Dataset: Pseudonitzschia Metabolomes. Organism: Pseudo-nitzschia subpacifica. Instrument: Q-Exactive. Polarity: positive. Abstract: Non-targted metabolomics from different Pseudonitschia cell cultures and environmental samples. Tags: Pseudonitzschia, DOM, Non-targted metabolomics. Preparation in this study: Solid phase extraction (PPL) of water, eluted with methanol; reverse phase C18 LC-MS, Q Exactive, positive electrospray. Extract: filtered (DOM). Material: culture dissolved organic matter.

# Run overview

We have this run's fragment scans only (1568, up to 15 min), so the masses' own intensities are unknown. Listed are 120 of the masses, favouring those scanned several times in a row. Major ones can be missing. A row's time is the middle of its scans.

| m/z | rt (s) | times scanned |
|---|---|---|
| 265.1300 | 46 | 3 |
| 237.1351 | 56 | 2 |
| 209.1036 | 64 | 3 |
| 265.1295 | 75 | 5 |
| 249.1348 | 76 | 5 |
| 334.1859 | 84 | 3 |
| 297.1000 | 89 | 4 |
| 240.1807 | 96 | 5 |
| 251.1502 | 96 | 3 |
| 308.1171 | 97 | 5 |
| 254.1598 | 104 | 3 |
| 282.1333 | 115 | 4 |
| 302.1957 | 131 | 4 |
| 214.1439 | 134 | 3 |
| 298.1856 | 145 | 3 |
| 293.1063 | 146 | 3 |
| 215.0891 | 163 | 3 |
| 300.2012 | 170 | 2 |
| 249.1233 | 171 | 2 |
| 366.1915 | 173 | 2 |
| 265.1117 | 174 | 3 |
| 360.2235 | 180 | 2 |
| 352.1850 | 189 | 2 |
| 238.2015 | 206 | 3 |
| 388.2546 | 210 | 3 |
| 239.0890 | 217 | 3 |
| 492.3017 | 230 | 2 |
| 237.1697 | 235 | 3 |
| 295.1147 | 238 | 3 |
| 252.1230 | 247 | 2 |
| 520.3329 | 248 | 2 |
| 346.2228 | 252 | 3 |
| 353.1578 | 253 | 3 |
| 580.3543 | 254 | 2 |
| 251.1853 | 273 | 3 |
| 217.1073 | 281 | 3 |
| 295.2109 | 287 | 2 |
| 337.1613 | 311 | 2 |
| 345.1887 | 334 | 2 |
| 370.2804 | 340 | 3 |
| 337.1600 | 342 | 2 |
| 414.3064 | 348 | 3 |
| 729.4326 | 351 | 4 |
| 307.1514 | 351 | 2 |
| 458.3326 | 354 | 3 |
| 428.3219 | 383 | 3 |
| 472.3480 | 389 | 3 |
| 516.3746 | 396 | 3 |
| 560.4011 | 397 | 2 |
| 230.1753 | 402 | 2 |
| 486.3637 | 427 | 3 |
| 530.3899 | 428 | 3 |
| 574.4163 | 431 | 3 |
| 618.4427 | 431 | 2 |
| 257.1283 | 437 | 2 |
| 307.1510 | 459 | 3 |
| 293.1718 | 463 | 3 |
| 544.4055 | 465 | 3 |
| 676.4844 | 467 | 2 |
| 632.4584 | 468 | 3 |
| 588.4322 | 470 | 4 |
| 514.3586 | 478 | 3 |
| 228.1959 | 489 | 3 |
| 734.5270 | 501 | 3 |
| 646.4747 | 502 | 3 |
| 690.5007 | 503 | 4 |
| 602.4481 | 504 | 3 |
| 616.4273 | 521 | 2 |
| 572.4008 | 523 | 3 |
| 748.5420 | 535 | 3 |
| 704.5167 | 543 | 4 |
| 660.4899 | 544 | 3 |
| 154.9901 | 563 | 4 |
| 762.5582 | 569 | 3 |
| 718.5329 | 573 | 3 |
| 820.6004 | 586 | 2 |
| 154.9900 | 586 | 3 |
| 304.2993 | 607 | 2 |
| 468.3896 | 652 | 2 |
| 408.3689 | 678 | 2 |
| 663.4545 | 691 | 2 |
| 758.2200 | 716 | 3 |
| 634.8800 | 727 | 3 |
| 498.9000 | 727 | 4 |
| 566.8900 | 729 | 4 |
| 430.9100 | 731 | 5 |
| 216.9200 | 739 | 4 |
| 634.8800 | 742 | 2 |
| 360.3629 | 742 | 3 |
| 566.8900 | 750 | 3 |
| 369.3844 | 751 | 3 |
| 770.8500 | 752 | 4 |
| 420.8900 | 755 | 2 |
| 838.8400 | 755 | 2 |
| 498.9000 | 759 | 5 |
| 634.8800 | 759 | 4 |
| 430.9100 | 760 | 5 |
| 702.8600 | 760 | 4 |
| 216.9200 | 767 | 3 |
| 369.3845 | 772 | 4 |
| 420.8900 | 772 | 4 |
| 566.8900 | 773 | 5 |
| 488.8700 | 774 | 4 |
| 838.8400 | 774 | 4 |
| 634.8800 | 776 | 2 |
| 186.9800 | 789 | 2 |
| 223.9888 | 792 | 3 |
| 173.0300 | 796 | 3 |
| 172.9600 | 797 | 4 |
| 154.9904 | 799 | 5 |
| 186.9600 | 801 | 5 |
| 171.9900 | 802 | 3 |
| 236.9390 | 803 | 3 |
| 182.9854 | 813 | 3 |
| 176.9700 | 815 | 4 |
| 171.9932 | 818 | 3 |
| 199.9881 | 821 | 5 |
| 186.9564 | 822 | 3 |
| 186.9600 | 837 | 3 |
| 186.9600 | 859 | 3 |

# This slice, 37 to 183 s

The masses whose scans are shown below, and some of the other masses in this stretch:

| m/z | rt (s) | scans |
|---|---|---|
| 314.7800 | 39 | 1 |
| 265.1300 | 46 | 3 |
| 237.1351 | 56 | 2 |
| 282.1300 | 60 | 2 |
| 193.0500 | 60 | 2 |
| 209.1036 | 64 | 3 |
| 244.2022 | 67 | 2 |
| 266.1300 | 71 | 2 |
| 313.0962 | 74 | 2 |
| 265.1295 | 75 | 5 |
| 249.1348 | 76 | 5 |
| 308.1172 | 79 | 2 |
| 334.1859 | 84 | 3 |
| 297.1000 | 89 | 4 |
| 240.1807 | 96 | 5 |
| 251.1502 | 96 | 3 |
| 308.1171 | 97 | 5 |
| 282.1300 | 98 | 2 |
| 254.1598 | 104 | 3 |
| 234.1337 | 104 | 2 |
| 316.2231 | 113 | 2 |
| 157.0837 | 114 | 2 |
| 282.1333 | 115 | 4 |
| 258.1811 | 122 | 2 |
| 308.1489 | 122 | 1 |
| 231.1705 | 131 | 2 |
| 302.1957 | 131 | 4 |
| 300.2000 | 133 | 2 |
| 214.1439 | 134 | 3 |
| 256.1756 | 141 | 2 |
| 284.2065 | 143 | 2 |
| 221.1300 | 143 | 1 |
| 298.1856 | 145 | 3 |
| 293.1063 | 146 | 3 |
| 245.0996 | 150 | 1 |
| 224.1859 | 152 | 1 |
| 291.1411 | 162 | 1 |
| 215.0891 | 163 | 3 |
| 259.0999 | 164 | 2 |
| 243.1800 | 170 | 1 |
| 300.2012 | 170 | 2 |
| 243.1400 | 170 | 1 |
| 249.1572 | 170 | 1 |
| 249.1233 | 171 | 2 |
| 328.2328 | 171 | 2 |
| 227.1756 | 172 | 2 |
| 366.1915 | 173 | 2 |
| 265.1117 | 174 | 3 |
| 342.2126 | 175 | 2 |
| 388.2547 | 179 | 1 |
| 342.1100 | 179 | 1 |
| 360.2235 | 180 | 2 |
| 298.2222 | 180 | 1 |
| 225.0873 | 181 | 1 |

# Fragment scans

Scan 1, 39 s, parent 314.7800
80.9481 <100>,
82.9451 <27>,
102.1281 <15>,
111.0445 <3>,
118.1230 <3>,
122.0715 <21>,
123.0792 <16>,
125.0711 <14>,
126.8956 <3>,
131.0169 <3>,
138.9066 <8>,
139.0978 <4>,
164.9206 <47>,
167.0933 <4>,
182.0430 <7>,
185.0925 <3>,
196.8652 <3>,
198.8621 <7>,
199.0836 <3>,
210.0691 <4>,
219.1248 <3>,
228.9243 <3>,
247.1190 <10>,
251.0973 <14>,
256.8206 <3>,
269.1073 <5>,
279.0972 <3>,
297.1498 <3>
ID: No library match. Formula: undetermined. Small ions: 102.1281 C6H16N+.

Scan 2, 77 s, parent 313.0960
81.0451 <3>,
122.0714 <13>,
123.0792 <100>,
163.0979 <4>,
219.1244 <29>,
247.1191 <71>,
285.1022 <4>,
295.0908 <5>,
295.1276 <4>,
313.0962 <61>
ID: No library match. Tentative formulas, best first: C12H17N4O4S+ 0.17. Small ions: 122.0714 C6H8N3+.

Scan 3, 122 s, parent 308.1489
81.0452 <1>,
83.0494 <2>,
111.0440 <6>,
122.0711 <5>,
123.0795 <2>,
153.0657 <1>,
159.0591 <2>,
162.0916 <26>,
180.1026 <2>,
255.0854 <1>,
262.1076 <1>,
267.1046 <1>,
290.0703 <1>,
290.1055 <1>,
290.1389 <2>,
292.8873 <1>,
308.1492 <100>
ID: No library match. Tentative formulas, best first: C16H22NO5+ 0.90. If C16H22NO5+: peaks explained: 290.1389 C16H20NO4+, 180.1026 C10H14NO2+, 162.0916 C10H12NO+, 111.0440 C6H7O2+, 83.0494 C5H7O+. Losses from the precursor: C6H10O4 to 162.0916.

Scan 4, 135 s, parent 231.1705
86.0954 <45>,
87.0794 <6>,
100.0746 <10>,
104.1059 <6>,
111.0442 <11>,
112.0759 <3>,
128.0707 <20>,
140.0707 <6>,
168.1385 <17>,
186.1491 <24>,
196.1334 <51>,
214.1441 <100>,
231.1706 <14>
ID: Ion C11H23N2O3+, likely [M+H]+ of C11H22N2O3; structure open. Confidence 0.73. Likely class: Fatty Acyls.
Structure candidates for C11H22N2O3 [M+H]+, most likely first:
  NC(=O)CCCCC(=O)NCCCCCO (in silico): 0.14
  not listed: 0.86
Peak formulas, by exact mass:
  111.0442 = C6H7O2+
  128.0707 = C6H10NO2+ (loss of C5H13NO)
  168.1385 = C10H18NO+ (loss of CH5NO2)
  186.1491 = C10H20NO2+ (loss of CH3NO)
  196.1334 = C11H18NO2+ (loss of H2O + NH3)
  214.1441 = C11H20NO3+ (loss of NH3)
  231.1706 = precursor

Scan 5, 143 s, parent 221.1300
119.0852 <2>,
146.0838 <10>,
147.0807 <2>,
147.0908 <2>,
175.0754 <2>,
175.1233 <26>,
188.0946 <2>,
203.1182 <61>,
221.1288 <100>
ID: Ion C12H17N2O2+, likely [M+H]+ of C12H16N2O2; structure open. Confidence 0.78.
Peak formulas, by exact mass:
  146.0838 = C9H10N2+•
  175.1233 = C11H15N2+ (loss of CH2O2)
  203.1182 = C12H15N2O+ (loss of H2O)
  221.1288 = precursor

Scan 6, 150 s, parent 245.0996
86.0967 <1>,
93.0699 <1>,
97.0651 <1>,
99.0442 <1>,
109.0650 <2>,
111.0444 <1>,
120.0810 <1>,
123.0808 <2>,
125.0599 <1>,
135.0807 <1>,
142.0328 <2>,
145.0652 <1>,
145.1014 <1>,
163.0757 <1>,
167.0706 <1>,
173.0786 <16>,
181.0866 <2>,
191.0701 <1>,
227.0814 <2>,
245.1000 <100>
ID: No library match. Tentative formulas, best first: C9H18NaO6+ 0.11. Small ions: 109.0650 C7H9O+.

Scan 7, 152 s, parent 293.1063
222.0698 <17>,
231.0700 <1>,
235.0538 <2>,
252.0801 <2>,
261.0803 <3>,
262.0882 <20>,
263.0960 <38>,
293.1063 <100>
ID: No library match. Tentative formulas, best first: C13H17N4O2S+ 0.32. Losses from the precursor: CH2O to 263.0960.

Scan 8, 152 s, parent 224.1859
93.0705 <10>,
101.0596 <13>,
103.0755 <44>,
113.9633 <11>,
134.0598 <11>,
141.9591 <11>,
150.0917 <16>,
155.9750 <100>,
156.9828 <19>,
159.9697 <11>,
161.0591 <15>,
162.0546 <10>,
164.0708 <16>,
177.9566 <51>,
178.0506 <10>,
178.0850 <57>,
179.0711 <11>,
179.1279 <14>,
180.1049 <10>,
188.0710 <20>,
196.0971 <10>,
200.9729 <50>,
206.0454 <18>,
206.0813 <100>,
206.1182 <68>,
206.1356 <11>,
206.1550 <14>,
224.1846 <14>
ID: Best ion formula, uncertain: C10H26NO4+. This spectrum alone may not be enough to confirm it.

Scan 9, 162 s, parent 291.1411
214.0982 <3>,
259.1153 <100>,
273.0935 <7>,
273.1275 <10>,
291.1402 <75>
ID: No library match. Tentative formulas, best first: C17H23O2S+ 0.62. Losses from the precursor: CH4O to 259.1153.

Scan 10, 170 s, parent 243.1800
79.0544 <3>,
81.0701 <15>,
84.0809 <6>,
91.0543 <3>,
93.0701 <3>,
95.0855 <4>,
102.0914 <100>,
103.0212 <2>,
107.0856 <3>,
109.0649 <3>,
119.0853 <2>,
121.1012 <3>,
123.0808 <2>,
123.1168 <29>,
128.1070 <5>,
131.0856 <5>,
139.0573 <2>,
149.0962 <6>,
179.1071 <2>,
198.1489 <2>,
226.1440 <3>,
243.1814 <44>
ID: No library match. Formula: undetermined. Small ions: 102.0914 C5H12NO+, 84.0809 C5H10N+.

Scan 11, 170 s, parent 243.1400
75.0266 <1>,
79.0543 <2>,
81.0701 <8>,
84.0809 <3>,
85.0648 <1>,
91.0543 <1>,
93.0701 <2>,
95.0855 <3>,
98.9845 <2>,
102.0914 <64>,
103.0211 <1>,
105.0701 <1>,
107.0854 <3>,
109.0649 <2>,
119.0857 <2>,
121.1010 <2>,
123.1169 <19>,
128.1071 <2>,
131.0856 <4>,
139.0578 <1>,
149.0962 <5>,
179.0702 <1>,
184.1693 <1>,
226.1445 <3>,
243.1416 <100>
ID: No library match. Formula: undetermined. Small ions: 149.0962 C10H13O+, 123.1169 C9H15+, 81.0701 C6H9+.

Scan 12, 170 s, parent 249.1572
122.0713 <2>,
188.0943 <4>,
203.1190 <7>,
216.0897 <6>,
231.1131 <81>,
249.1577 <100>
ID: Composition C12H22N2NaO2+; not identified further. This ion alone may not settle the call.

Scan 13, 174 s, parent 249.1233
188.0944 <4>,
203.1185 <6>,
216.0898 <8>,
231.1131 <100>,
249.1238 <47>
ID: Ion C13H17N2O3+, likely [M+H]+ of C13H16N2O3; structure open. Confidence 0.74.
Structure candidates for C13H16N2O3 [M+H]+, most likely first:
  CC1=C(N2CC2)C(=O)C(CCO)=C(N2CC2)C1=O: 0.07
  Cc1c(CO)c2c(n1C)C(=O)C=C(N(C)C)C2=O: 0.07
  not listed: 0.86
Peak formulas, by exact mass:
  203.1185 = C12H15N2O+ (loss of CH2O2)
  231.1131 = C13H15N2O2+ (loss of H2O)
  249.1238 = precursor

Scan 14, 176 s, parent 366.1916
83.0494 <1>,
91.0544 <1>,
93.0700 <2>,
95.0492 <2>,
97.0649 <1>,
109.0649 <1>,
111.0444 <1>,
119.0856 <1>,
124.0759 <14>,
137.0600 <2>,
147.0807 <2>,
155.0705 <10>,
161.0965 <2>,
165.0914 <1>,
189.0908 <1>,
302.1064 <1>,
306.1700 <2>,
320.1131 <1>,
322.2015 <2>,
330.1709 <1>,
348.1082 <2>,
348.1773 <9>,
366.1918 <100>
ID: Best ion formula, uncertain: C19H28NO6+. Confidence 0.65.
Peak formulas, by exact mass:
  83.0494 = C5H7O+
  91.0544 = C7H7+
  93.0700 = C7H9+
  95.0492 = C6H7O+
  109.0649 = C7H9O+
  119.0856 = C9H11+
  124.0759 = C7H10NO+
  137.0600 = C8H9O2+
  147.0807 = C10H11O+
  155.0705 = C8H11O3+
  161.0965 = C11H13O+
  165.0914 = C10H13O2+
  306.1700 = C17H24NO4+ (loss of C2H4O2)
  322.2015 = C18H28NO4+ (loss of CO2)
  330.1709 = C19H24NO4+ (loss of 2 H2O)
  366.1918 = precursor

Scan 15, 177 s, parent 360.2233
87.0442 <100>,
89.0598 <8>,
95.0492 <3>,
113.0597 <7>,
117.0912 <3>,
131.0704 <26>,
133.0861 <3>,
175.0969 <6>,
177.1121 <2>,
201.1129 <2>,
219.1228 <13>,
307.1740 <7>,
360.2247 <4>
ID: Best ion formula, uncertain: C14H34NO9+. This ion alone may not settle the call. Confidence 0.77.
Peak formulas, by exact mass:
  87.0442 = C4H7O2+
  89.0598 = C4H9O2+
  113.0597 = C6H9O2+
  131.0704 = C6H11O3+
  175.0969 = C8H15O4+
  360.2247 = precursor

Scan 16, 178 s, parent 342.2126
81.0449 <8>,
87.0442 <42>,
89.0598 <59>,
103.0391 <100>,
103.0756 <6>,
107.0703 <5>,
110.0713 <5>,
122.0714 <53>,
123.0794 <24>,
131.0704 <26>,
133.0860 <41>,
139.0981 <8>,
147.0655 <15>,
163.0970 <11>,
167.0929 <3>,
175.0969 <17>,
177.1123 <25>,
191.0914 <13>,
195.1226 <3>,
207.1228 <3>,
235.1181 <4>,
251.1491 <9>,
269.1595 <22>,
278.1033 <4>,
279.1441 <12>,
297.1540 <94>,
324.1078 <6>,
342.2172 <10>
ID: [M+NH4]+ of C14H28O8; a weak lead is CCOC(=O)COCCOCCOCCOCCOCCO or something close to it. Confidence 0.51.
Structure candidates for C14H28O8 [M+NH4]+, most likely first:
  CCOC(=O)COCCOCCOCCOCCOCCO: 0.42
  not listed: 0.58
Peak formulas, by exact mass:
  87.0442 = C4H7O2+
  89.0598 = C4H9O2+
  103.0391 = C4H7O3+
  103.0756 = C5H11O2+
  107.0703 = C4H11O3+
  131.0704 = C6H11O3+
  133.0860 = C6H13O3+
  147.0655 = C6H11O4+
  163.0970 = C7H15O4+ (loss of C7H17NO4)
  175.0969 = C8H15O4+
  177.1123 = C8H17O4+ (loss of C6H15NO4)
  251.1491 = C11H23O6+ (loss of C3H9NO2)
  269.1595 = C11H25O7+ (loss of C3H7NO)
  279.1441 = C12H23O7+
  297.1540 = C12H25O8+ (loss of C2H7N)

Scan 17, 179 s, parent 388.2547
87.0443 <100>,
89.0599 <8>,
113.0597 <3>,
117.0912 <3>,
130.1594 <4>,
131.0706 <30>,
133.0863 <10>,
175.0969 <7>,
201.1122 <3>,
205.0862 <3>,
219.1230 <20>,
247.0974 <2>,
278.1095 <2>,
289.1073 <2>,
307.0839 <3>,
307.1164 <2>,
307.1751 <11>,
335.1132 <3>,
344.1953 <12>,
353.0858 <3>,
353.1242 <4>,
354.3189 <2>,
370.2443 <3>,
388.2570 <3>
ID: [M+NH4]+ of C16H34O9; a weak lead is Octaethylene glycol, OCCOCCOCCOCCOCCOCCOCCOCCO or something close to it. Confidence 0.64. Likely class: Organooxygen compounds.
Structure candidates for C16H34O9 [M+NH4]+, most likely first:
  Octaethylene glycol, OCCOCCOCCOCCOCCOCCOCCOCCO: 0.32
  not listed: 0.68
Peak formulas, by exact mass:
  87.0443 = C4H7O2+
  89.0599 = C4H9O2+
  131.0706 = C6H11O3+
  133.0863 = C6H13O3+
  175.0969 = C8H15O4+
  307.1751 = C14H27O7+
  388.2570 = precursor

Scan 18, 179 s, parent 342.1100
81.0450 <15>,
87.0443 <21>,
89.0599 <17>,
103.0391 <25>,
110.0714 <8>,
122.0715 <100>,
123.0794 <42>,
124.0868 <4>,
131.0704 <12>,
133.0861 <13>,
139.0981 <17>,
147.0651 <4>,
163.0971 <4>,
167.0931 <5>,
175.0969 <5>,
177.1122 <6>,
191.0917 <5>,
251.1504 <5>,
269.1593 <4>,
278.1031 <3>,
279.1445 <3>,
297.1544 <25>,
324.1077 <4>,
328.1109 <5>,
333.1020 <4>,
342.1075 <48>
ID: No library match. Formula: undetermined. Small ions: 139.0981 C6H11N4+, 133.0861 C6H13O3+, 131.0704 C6H11O3+, 122.0715 C6H8N3+, 110.0714 C5H8N3+, 103.0391 C4H7O3+, 89.0599 C4H9O2+, 87.0443 C4H7O2+, 81.0450 C4H5N2+.

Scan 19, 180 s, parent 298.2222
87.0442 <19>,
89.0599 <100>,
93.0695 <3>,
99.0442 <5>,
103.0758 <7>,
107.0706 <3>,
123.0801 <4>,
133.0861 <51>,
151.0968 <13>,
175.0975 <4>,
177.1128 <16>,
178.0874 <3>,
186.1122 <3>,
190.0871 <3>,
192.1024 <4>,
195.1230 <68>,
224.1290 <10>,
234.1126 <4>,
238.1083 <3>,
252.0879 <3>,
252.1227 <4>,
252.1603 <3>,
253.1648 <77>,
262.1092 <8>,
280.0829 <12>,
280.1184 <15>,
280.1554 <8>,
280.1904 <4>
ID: Best ion formula, uncertain: C13H32NO6+. Confidence 0.61.
Peak formulas, by exact mass:
  87.0442 = C4H7O2+
  89.0599 = C4H9O2+
  99.0442 = C5H7O2+
  103.0758 = C5H11O2+
  133.0861 = C6H13O3+
  151.0968 = C6H15O4+ (loss of C7H17NO2)
  195.1230 = C8H19O5+ (loss of C5H13NO)
  253.1648 = C11H25O6+ (loss of C2H7N)

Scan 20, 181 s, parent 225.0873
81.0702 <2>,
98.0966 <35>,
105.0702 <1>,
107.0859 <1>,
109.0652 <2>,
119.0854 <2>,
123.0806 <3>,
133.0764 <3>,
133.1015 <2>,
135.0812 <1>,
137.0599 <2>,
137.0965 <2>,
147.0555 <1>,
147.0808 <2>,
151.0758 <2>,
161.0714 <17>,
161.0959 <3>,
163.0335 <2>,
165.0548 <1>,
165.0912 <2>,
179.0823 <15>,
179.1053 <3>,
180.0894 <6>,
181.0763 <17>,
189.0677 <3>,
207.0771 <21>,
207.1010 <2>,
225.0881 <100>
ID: Ion C10H13N2O4+, likely [M+H]+ of C10H12N2O4; structure open. Confidence 0.89.
Peak formulas, by exact mass:
  81.0702 = C6H9+ (loss of C4H4N2O4)
  105.0702 = C8H9+ (loss of C2H4N2O4)
  107.0859 = C8H11+ (loss of C2H2N2O4)
  109.0652 = C7H9O+ (loss of C3H4N2O3)
  119.0854 = C9H11+ (loss of CH2N2O4)
  123.0806 = C8H11O+ (loss of C2H2N2O3)
  133.0764 = C8H9N2+ (loss of C2H4O4)
  135.0812 = C9H11O+ (loss of CH2N2O3)
  137.0599 = C8H9O2+ (loss of C2H4N2O2)
  137.0965 = C9H13O+ (loss of CN2O3)
  151.0758 = C9H11O2+ (loss of CH2N2O2)
  161.0714 = C9H9N2O+ (loss of CH2O2 + H2O)
  179.0823 = C9H11N2O2+ (loss of CH2O2)
  180.0894 = C9H12N2O2+•
  207.0771 = C10H11N2O3+ (loss of H2O)
  225.0881 = precursor

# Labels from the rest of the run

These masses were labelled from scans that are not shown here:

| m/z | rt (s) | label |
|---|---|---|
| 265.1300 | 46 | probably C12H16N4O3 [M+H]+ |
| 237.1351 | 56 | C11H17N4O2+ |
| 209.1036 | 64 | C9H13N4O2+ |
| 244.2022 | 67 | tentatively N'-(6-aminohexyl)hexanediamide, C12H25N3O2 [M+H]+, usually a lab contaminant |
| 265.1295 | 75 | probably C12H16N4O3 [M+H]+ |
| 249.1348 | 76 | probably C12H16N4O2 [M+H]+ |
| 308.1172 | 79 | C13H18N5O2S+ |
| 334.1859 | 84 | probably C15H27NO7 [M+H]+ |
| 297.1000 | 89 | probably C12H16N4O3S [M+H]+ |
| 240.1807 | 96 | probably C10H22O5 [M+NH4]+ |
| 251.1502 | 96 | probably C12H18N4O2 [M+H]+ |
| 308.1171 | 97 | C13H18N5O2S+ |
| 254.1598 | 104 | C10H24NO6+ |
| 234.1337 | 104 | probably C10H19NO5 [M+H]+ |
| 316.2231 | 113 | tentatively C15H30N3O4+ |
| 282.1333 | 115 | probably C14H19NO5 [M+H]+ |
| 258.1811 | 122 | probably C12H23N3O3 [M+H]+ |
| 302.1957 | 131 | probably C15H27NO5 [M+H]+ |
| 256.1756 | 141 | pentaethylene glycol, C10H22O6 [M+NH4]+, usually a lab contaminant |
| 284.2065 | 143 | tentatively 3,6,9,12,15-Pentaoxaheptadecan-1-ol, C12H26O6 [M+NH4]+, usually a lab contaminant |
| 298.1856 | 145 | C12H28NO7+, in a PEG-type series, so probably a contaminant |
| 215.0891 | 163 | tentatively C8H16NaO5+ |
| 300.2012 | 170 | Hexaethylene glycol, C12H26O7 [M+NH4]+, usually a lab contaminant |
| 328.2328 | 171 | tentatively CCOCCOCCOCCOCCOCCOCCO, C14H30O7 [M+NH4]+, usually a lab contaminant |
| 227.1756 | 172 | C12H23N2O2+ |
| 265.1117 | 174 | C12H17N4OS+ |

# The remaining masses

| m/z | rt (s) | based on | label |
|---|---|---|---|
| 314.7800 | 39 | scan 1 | unassigned |
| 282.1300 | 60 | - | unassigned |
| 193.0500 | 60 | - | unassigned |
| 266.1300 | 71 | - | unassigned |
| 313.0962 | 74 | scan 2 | unassigned |
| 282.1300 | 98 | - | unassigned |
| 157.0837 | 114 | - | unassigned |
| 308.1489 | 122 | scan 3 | unassigned |
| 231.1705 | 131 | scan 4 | probably C11H22N2O3 [M+H]+ |
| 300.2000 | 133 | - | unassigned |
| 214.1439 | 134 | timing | probably [M+H-NH3]+ of the molecule that gives 231.1705 (C11H22N2O3) |
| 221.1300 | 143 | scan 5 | probably C12H16N2O2 [M+H]+ |
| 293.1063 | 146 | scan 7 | unassigned |
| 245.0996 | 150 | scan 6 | unassigned |
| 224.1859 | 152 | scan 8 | tentatively C10H26NO4+ |
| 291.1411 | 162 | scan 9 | unassigned |
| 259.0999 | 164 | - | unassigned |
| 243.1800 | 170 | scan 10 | unassigned |
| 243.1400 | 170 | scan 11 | unassigned |
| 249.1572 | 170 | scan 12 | probably C12H22N2NaO2+ |
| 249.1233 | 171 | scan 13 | probably C13H16N2O3 [M+H]+ |
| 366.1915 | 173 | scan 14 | tentatively C19H28NO6+ |
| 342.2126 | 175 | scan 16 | tentatively CCOC(=O)COCCOCCOCCOCCOCCO or an isomer, C14H28O8 [M+NH4]+, usually a lab contaminant |
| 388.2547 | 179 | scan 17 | tentatively Octaethylene glycol or an isomer, C16H34O9 [M+NH4]+, usually a lab contaminant |
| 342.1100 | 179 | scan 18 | unassigned |
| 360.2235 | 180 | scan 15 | tentatively C14H34NO9+, in a PEG-type series, so probably a contaminant |
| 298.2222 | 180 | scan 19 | tentatively C13H32NO6+ |
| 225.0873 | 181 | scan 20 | probably C10H12N2O4 [M+H]+ |

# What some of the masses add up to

- At 131 s, 2 masses probably come from one molecule, C11H22N2O3: 231.1705 [M+H]+ and 214.1439 [M+H-NH3]+.